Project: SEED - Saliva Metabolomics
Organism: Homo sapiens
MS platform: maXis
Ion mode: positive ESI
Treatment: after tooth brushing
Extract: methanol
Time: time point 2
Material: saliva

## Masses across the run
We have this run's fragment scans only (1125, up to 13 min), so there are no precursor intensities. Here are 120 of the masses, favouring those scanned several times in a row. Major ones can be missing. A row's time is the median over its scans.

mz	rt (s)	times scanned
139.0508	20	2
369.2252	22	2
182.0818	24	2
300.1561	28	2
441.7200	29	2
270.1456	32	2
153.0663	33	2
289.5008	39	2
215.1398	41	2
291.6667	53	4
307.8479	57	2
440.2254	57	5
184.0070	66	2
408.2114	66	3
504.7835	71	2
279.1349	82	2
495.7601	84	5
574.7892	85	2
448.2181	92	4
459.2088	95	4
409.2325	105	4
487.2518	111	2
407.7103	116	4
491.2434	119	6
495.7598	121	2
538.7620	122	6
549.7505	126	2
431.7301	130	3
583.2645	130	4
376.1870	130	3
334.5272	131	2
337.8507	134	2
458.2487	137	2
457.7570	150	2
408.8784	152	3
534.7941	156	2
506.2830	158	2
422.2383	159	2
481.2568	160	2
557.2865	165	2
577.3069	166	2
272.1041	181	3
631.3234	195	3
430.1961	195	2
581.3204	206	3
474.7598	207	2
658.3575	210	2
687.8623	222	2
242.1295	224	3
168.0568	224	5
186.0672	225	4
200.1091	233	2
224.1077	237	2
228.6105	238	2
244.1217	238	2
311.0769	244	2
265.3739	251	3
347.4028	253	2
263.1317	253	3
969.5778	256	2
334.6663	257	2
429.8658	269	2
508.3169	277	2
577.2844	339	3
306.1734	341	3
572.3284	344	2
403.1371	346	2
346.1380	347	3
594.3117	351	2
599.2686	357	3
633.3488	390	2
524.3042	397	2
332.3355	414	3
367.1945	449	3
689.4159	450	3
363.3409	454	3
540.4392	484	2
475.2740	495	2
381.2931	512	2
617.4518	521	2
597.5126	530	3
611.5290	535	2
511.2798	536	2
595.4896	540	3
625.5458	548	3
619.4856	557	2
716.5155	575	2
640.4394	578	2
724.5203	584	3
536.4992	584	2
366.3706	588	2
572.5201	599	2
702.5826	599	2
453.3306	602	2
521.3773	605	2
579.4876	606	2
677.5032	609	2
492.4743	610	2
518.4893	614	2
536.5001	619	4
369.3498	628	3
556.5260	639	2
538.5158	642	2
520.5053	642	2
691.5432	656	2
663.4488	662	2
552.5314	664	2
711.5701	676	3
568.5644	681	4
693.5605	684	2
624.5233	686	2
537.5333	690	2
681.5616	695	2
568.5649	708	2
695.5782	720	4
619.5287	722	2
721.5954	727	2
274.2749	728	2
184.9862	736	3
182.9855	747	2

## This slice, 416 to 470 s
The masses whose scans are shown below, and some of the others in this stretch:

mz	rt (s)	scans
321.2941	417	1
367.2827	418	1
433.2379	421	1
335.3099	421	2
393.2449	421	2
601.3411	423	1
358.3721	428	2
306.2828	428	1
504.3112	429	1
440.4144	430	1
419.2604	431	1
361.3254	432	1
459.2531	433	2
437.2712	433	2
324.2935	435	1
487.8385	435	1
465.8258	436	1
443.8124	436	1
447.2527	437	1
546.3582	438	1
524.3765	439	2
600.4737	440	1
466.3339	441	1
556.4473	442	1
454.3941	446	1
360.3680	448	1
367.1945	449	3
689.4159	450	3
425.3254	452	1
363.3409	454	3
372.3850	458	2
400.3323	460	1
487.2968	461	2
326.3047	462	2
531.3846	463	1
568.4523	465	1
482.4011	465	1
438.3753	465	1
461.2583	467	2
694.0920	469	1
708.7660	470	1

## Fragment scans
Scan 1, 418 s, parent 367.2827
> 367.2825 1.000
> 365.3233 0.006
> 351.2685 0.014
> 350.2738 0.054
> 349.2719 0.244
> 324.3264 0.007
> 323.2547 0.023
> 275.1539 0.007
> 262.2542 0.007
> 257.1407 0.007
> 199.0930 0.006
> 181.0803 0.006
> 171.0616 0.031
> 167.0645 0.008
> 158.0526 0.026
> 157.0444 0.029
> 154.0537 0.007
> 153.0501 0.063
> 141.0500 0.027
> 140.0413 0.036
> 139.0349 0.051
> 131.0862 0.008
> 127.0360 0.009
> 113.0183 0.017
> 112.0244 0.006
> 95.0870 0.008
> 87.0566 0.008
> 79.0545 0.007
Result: Ion formula probably C22H39O4+. Possibly formed in the source.

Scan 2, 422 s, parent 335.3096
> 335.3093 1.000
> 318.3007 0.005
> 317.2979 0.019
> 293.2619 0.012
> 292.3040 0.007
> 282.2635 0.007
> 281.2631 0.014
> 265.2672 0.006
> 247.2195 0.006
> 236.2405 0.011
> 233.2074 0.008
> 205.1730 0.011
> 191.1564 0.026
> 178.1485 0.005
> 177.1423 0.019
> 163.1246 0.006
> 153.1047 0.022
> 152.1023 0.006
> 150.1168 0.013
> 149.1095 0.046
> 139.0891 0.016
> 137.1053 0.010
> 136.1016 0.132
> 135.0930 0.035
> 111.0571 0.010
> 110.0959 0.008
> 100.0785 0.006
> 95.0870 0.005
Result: Composition C21H39N2O+; not identified further.

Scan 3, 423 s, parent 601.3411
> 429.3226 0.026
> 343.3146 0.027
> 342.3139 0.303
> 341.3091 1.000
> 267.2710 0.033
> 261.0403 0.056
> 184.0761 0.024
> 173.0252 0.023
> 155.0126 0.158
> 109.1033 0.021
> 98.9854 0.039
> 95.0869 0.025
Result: Composition C27H54O12P+; not identified further.

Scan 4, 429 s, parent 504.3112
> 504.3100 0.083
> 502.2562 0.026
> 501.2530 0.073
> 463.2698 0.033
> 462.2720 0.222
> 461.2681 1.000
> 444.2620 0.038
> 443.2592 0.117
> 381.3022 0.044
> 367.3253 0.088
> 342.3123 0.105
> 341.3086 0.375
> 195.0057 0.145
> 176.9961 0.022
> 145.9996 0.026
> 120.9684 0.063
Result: C23H48NNaO7P+; most likely C23H48NO7P as [M+Na]+. No structure assigned. Estimated probability 0.72. Class: Glycerophospholipids. This scan alone may not settle the call.
Annotated peaks: 120.9684 C2H2O4P+; 341.3086 C21H41O3+; 461.2681 C21H43NaO7P+ loss of C2H5N; 504.3100 C23H48NNaO7P+ (precursor)

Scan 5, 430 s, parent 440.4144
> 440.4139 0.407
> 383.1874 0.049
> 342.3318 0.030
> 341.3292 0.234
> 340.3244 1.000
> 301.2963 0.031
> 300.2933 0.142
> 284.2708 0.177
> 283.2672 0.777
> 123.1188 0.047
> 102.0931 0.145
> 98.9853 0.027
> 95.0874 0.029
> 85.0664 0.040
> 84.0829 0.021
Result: Ion formula probably C27H54NO3+. This scan alone may not settle the call.

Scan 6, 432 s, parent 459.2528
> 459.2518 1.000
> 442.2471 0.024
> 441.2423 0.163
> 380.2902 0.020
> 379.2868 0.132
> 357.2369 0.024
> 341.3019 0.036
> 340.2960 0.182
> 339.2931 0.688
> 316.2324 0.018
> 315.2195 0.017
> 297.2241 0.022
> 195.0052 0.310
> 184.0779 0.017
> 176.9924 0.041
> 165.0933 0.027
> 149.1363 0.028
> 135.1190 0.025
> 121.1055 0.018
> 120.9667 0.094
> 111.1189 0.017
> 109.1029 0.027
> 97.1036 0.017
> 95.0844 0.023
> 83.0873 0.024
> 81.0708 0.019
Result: Composition C21H41NaO7P+; not identified further. This scan alone may not settle the call.

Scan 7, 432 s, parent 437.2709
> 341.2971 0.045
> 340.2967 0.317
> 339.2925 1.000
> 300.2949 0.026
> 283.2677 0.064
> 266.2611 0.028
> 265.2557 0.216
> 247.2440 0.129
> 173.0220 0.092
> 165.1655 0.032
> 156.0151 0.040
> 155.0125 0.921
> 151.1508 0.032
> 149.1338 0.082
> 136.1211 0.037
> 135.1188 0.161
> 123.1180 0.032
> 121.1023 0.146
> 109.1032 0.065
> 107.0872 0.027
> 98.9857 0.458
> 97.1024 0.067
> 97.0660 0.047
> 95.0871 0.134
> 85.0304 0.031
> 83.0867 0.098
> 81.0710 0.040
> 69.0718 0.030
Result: C21H42O7P+; most likely C21H41O7P as [M+H]+. No structure assigned. This scan alone may not settle the call. Estimated probability 0.92.
Annotated peaks: 83.0867 C6H11+; 95.0871 C7H11+; 97.0660 C6H9O+; 97.1024 C7H13+; 98.9857 H4O4P+; 121.1023 C9H13+; 149.1338 C11H17+; 247.2440 C18H31+; 339.2925 C21H39O3+ loss of H3PO4

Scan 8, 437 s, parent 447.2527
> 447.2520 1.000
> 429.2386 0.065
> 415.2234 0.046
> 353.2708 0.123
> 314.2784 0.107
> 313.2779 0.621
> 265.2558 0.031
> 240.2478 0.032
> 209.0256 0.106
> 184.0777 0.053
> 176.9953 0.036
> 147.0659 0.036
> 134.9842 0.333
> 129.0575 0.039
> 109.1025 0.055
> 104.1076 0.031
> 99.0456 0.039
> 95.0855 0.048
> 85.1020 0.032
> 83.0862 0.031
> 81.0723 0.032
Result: Composition C20H41NaO7P+; not identified further.

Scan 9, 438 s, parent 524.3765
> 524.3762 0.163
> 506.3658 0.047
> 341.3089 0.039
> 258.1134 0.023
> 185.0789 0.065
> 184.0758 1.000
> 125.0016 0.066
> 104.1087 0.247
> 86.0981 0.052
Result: Ion formula probably C26H55NO7P+. This scan alone may not settle the call. Estimated probability 0.68.
Annotated peaks: 86.0981 C5H12N+; 104.1087 C5H14NO+; 184.0758 C12H10NO+; 506.3658 C26H53NO6P+ loss of H2O; 524.3762 C26H55NO7P+ (precursor)

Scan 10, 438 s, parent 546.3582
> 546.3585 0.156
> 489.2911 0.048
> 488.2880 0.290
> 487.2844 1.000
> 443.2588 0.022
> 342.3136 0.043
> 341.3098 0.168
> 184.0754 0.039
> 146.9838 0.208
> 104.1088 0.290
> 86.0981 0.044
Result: A weak lead: LPC 18:0, C26H54NO7P, [M+Na]+. Estimated probability 0.59.
Annotated peaks: 86.0981 C5H12N+; 104.1088 C5H14NO+; 146.9838 C4H4O4P+; 487.2844 C23H45NaO7P+ loss of C3H9N; 546.3585 C26H54NNaO7P+ (precursor)

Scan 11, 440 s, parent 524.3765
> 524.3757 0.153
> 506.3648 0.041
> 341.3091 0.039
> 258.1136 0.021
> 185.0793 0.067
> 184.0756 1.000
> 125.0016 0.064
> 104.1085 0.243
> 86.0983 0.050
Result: Comes out with scan 10, and together they fit one molecule, C26H54NO7P, as [M+Na]+ there and [M+H]+ here. The ion is then C26H55NO7P+.
Annotated peaks: 86.0983 C5H12N+; 104.1085 C5H14NO+; 125.0016 C2H6O4P+; 184.0756 C12H10NO+; 506.3648 C26H53NO6P+ loss of H2O; 524.3757 C26H55NO7P+ (precursor)

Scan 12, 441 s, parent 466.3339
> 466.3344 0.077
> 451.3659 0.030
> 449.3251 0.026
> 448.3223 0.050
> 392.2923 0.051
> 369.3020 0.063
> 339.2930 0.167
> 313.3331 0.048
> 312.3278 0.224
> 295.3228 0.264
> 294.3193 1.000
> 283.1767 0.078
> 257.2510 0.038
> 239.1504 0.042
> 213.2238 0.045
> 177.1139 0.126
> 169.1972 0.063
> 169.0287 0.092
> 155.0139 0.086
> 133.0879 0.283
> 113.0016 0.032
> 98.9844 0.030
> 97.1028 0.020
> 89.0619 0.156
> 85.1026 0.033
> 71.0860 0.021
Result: Ion formula probably C23H49NO6P+. This scan alone may not settle the call.

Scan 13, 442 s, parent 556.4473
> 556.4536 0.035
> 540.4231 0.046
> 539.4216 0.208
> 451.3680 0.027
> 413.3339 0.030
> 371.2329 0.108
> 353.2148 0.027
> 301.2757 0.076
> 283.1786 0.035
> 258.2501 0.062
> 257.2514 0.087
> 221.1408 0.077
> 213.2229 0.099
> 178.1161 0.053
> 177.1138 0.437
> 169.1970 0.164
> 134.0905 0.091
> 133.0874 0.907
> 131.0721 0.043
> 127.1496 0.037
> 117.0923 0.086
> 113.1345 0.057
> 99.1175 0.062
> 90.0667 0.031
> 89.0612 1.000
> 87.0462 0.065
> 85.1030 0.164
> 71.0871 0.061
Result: Tentatively Octaethylene glycol monododecyl ether, CCCCCCCCCCCCOCCOCCOCCOCCOCCOCCOCCOCCO or a related isomer (C28H58O9, [M+NH4]+). Estimated probability 0.57.
Annotated peaks: 71.0871 C5H11+; 85.1030 C6H13+; 89.0612 C4H9O2+; 99.1175 C7H15+; 117.0923 C6H13O2+; 133.0874 C6H13O3+; 169.1970 C12H25+; 177.1138 C8H17O4+; 213.2229 C14H29O+; 301.2757 C18H37O3+

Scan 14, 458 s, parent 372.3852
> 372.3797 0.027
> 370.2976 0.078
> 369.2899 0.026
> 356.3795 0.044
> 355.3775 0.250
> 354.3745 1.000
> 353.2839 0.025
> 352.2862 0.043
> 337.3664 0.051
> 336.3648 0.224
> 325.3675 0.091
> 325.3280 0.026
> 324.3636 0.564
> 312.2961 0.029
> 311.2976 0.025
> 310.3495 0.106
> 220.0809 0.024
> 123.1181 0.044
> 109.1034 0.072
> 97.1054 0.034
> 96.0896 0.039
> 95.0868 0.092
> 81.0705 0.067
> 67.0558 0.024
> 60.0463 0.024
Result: C23H50NO2+; most likely C23H49NO2 as [M+H]+. No structure assigned. This scan alone may not settle the call. Estimated probability 0.92.
Annotated peaks: 81.0705 C6H9+; 95.0868 C7H11+; 123.1181 C9H15+; 310.3495 C21H44N+ loss of C2H6O2; 324.3636 C22H46N+ loss of CH4O2; 336.3648 C23H46N+ loss of 2 H2O; 354.3745 C23H48NO+ loss of H2O; 372.3797 C23H50NO2+ (precursor)

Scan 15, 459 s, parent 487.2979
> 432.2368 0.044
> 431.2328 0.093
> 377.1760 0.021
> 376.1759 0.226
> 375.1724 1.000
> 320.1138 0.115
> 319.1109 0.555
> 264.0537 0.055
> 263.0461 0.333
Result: Tentatively CC(C)(C)c1cc2c(c(C(C)(C)C)c1)OP(=O)(O)Oc1c(cc(C(C)(C)C)cc1C(C)(C)C)C2 (C29H43O4P, [M+H]+). Estimated probability 0.58.
Annotated peaks: 319.1109 C17H20O4P+; 375.1724 C21H28O4P+; 431.2328 C25H36O4P+ loss of C4H8
Possible structures for C29H43O4P [M+H]+ (probability): CC(C)(C)c1cc2c(c(C(C)(C)C)c1)OP(=O)(O)Oc1c(cc(C(C)(C)C)cc1C(C)(C)C)C2, p=0.58; not listed, p=0.42

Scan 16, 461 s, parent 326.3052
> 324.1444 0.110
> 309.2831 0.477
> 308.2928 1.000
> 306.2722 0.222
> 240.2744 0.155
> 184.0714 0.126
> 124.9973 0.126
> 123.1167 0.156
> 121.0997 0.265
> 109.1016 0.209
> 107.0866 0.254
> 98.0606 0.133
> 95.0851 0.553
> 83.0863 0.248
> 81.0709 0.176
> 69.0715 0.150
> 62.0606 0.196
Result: C20H40NO2+; most likely C20H39NO2 as [M+H]+. No structure assigned. Estimated probability 0.73.
Annotated peaks: 62.0606 C2H8NO+; 69.0715 C5H9+; 81.0709 C6H9+; 83.0863 C6H11+; 95.0851 C7H11+; 98.0606 C5H8NO+; 107.0866 C8H11+; 109.1016 C8H13+; 121.0997 C9H13+; 123.1167 C9H15+; 308.2928 C20H38NO+ loss of H2O

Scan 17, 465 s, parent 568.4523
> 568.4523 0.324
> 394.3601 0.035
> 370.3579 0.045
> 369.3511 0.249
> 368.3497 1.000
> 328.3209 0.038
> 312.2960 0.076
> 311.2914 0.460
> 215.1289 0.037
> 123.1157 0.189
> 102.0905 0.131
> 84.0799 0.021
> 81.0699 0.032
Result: C33H62NO6+; most likely C33H61NO6 as [M+H]+. No structure assigned. This scan alone may not settle the call. Estimated probability 0.72.
Annotated peaks: 102.0905 C5H12NO+; 123.1157 C9H15+; 311.2914 C20H39O2+; 368.3497 C23H46NO2+; 568.4523 C33H62NO6+ (precursor)
Possible structures for C33H61NO6 [M+H]+ (probability): CCCCCCCCCCCCCCCCCC(=O)OCCN1C(C)(C)CC(OC(=O)CCC(=O)O)CC1(C)C (in silico), p=0.16; not listed, p=0.84

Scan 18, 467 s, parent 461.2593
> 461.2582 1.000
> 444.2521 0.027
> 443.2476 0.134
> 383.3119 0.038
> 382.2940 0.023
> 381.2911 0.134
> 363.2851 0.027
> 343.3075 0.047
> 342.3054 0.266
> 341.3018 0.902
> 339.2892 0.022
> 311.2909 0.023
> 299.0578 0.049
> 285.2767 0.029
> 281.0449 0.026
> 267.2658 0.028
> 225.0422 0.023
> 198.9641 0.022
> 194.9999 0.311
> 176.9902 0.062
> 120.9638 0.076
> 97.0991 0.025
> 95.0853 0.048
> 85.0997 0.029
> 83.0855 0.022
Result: Composition C21H43NaO7P+; not identified further.

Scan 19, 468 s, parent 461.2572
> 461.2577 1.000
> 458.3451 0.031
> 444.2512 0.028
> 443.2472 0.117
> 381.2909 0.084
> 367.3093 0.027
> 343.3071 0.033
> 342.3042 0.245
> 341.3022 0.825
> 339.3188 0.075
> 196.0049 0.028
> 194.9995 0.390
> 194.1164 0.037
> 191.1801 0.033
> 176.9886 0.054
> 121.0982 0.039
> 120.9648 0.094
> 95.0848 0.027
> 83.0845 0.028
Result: Composition C21H43NaO7P+; not identified further.

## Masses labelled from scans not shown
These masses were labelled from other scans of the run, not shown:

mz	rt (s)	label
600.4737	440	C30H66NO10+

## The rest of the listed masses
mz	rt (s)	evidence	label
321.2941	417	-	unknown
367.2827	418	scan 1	tentatively C22H39O4+
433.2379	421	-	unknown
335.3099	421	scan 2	probably C21H39N2O+
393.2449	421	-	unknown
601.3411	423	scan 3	probably C27H54O12P+
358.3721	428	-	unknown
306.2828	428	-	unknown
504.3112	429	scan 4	probably C23H48NO7P [M+Na]+
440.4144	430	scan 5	tentatively C27H54NO3+
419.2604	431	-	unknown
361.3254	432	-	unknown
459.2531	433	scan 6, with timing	probably [M+Na]+ of the molecule that gives 437.2712 (C21H41O7P)
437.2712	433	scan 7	probably C21H41O7P [M+H]+
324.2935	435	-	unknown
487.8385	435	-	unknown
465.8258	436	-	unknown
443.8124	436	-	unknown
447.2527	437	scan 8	probably C20H41NaO7P+
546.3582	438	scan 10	tentatively LPC 18:0, C26H54NO7P [M+Na]+
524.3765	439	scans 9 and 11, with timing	probably [M+H]+ of the molecule that gives 546.3582 (tentatively LPC 18:0)
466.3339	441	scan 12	tentatively C23H49NO6P+
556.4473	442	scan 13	tentatively Octaethylene glycol monododecyl ether or an isomer, C28H58O9 [M+NH4]+, usually a lab contaminant
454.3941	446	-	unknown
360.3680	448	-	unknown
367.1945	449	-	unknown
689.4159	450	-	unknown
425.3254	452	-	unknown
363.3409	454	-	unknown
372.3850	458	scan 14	probably C23H49NO2 [M+H]+
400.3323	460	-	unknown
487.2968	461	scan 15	tentatively CC(C)(C)c1cc2c(c(C(C)(C)C)c1)OP(=O)(O)Oc1c(cc(C(C)(C)C)cc1C(C)(C)C)C2, C29H43O4P [M+H]+, usually a lab contaminant
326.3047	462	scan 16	probably C20H39NO2 [M+H]+
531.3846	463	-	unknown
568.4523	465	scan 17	probably C33H61NO6 [M+H]+
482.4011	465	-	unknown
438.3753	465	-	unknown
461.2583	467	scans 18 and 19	probably C21H43NaO7P+
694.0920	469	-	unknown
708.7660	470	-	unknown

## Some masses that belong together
- At 433 s, 2 masses probably come from one molecule, C21H41O7P: 437.2712 [M+H]+ and 459.2531 [M+Na]+.
- At 438 s, 2 masses probably come from one molecule, tentatively LPC 18:0 (C26H54NO7P): 546.3582 [M+Na]+ and 524.3765 [M+H]+.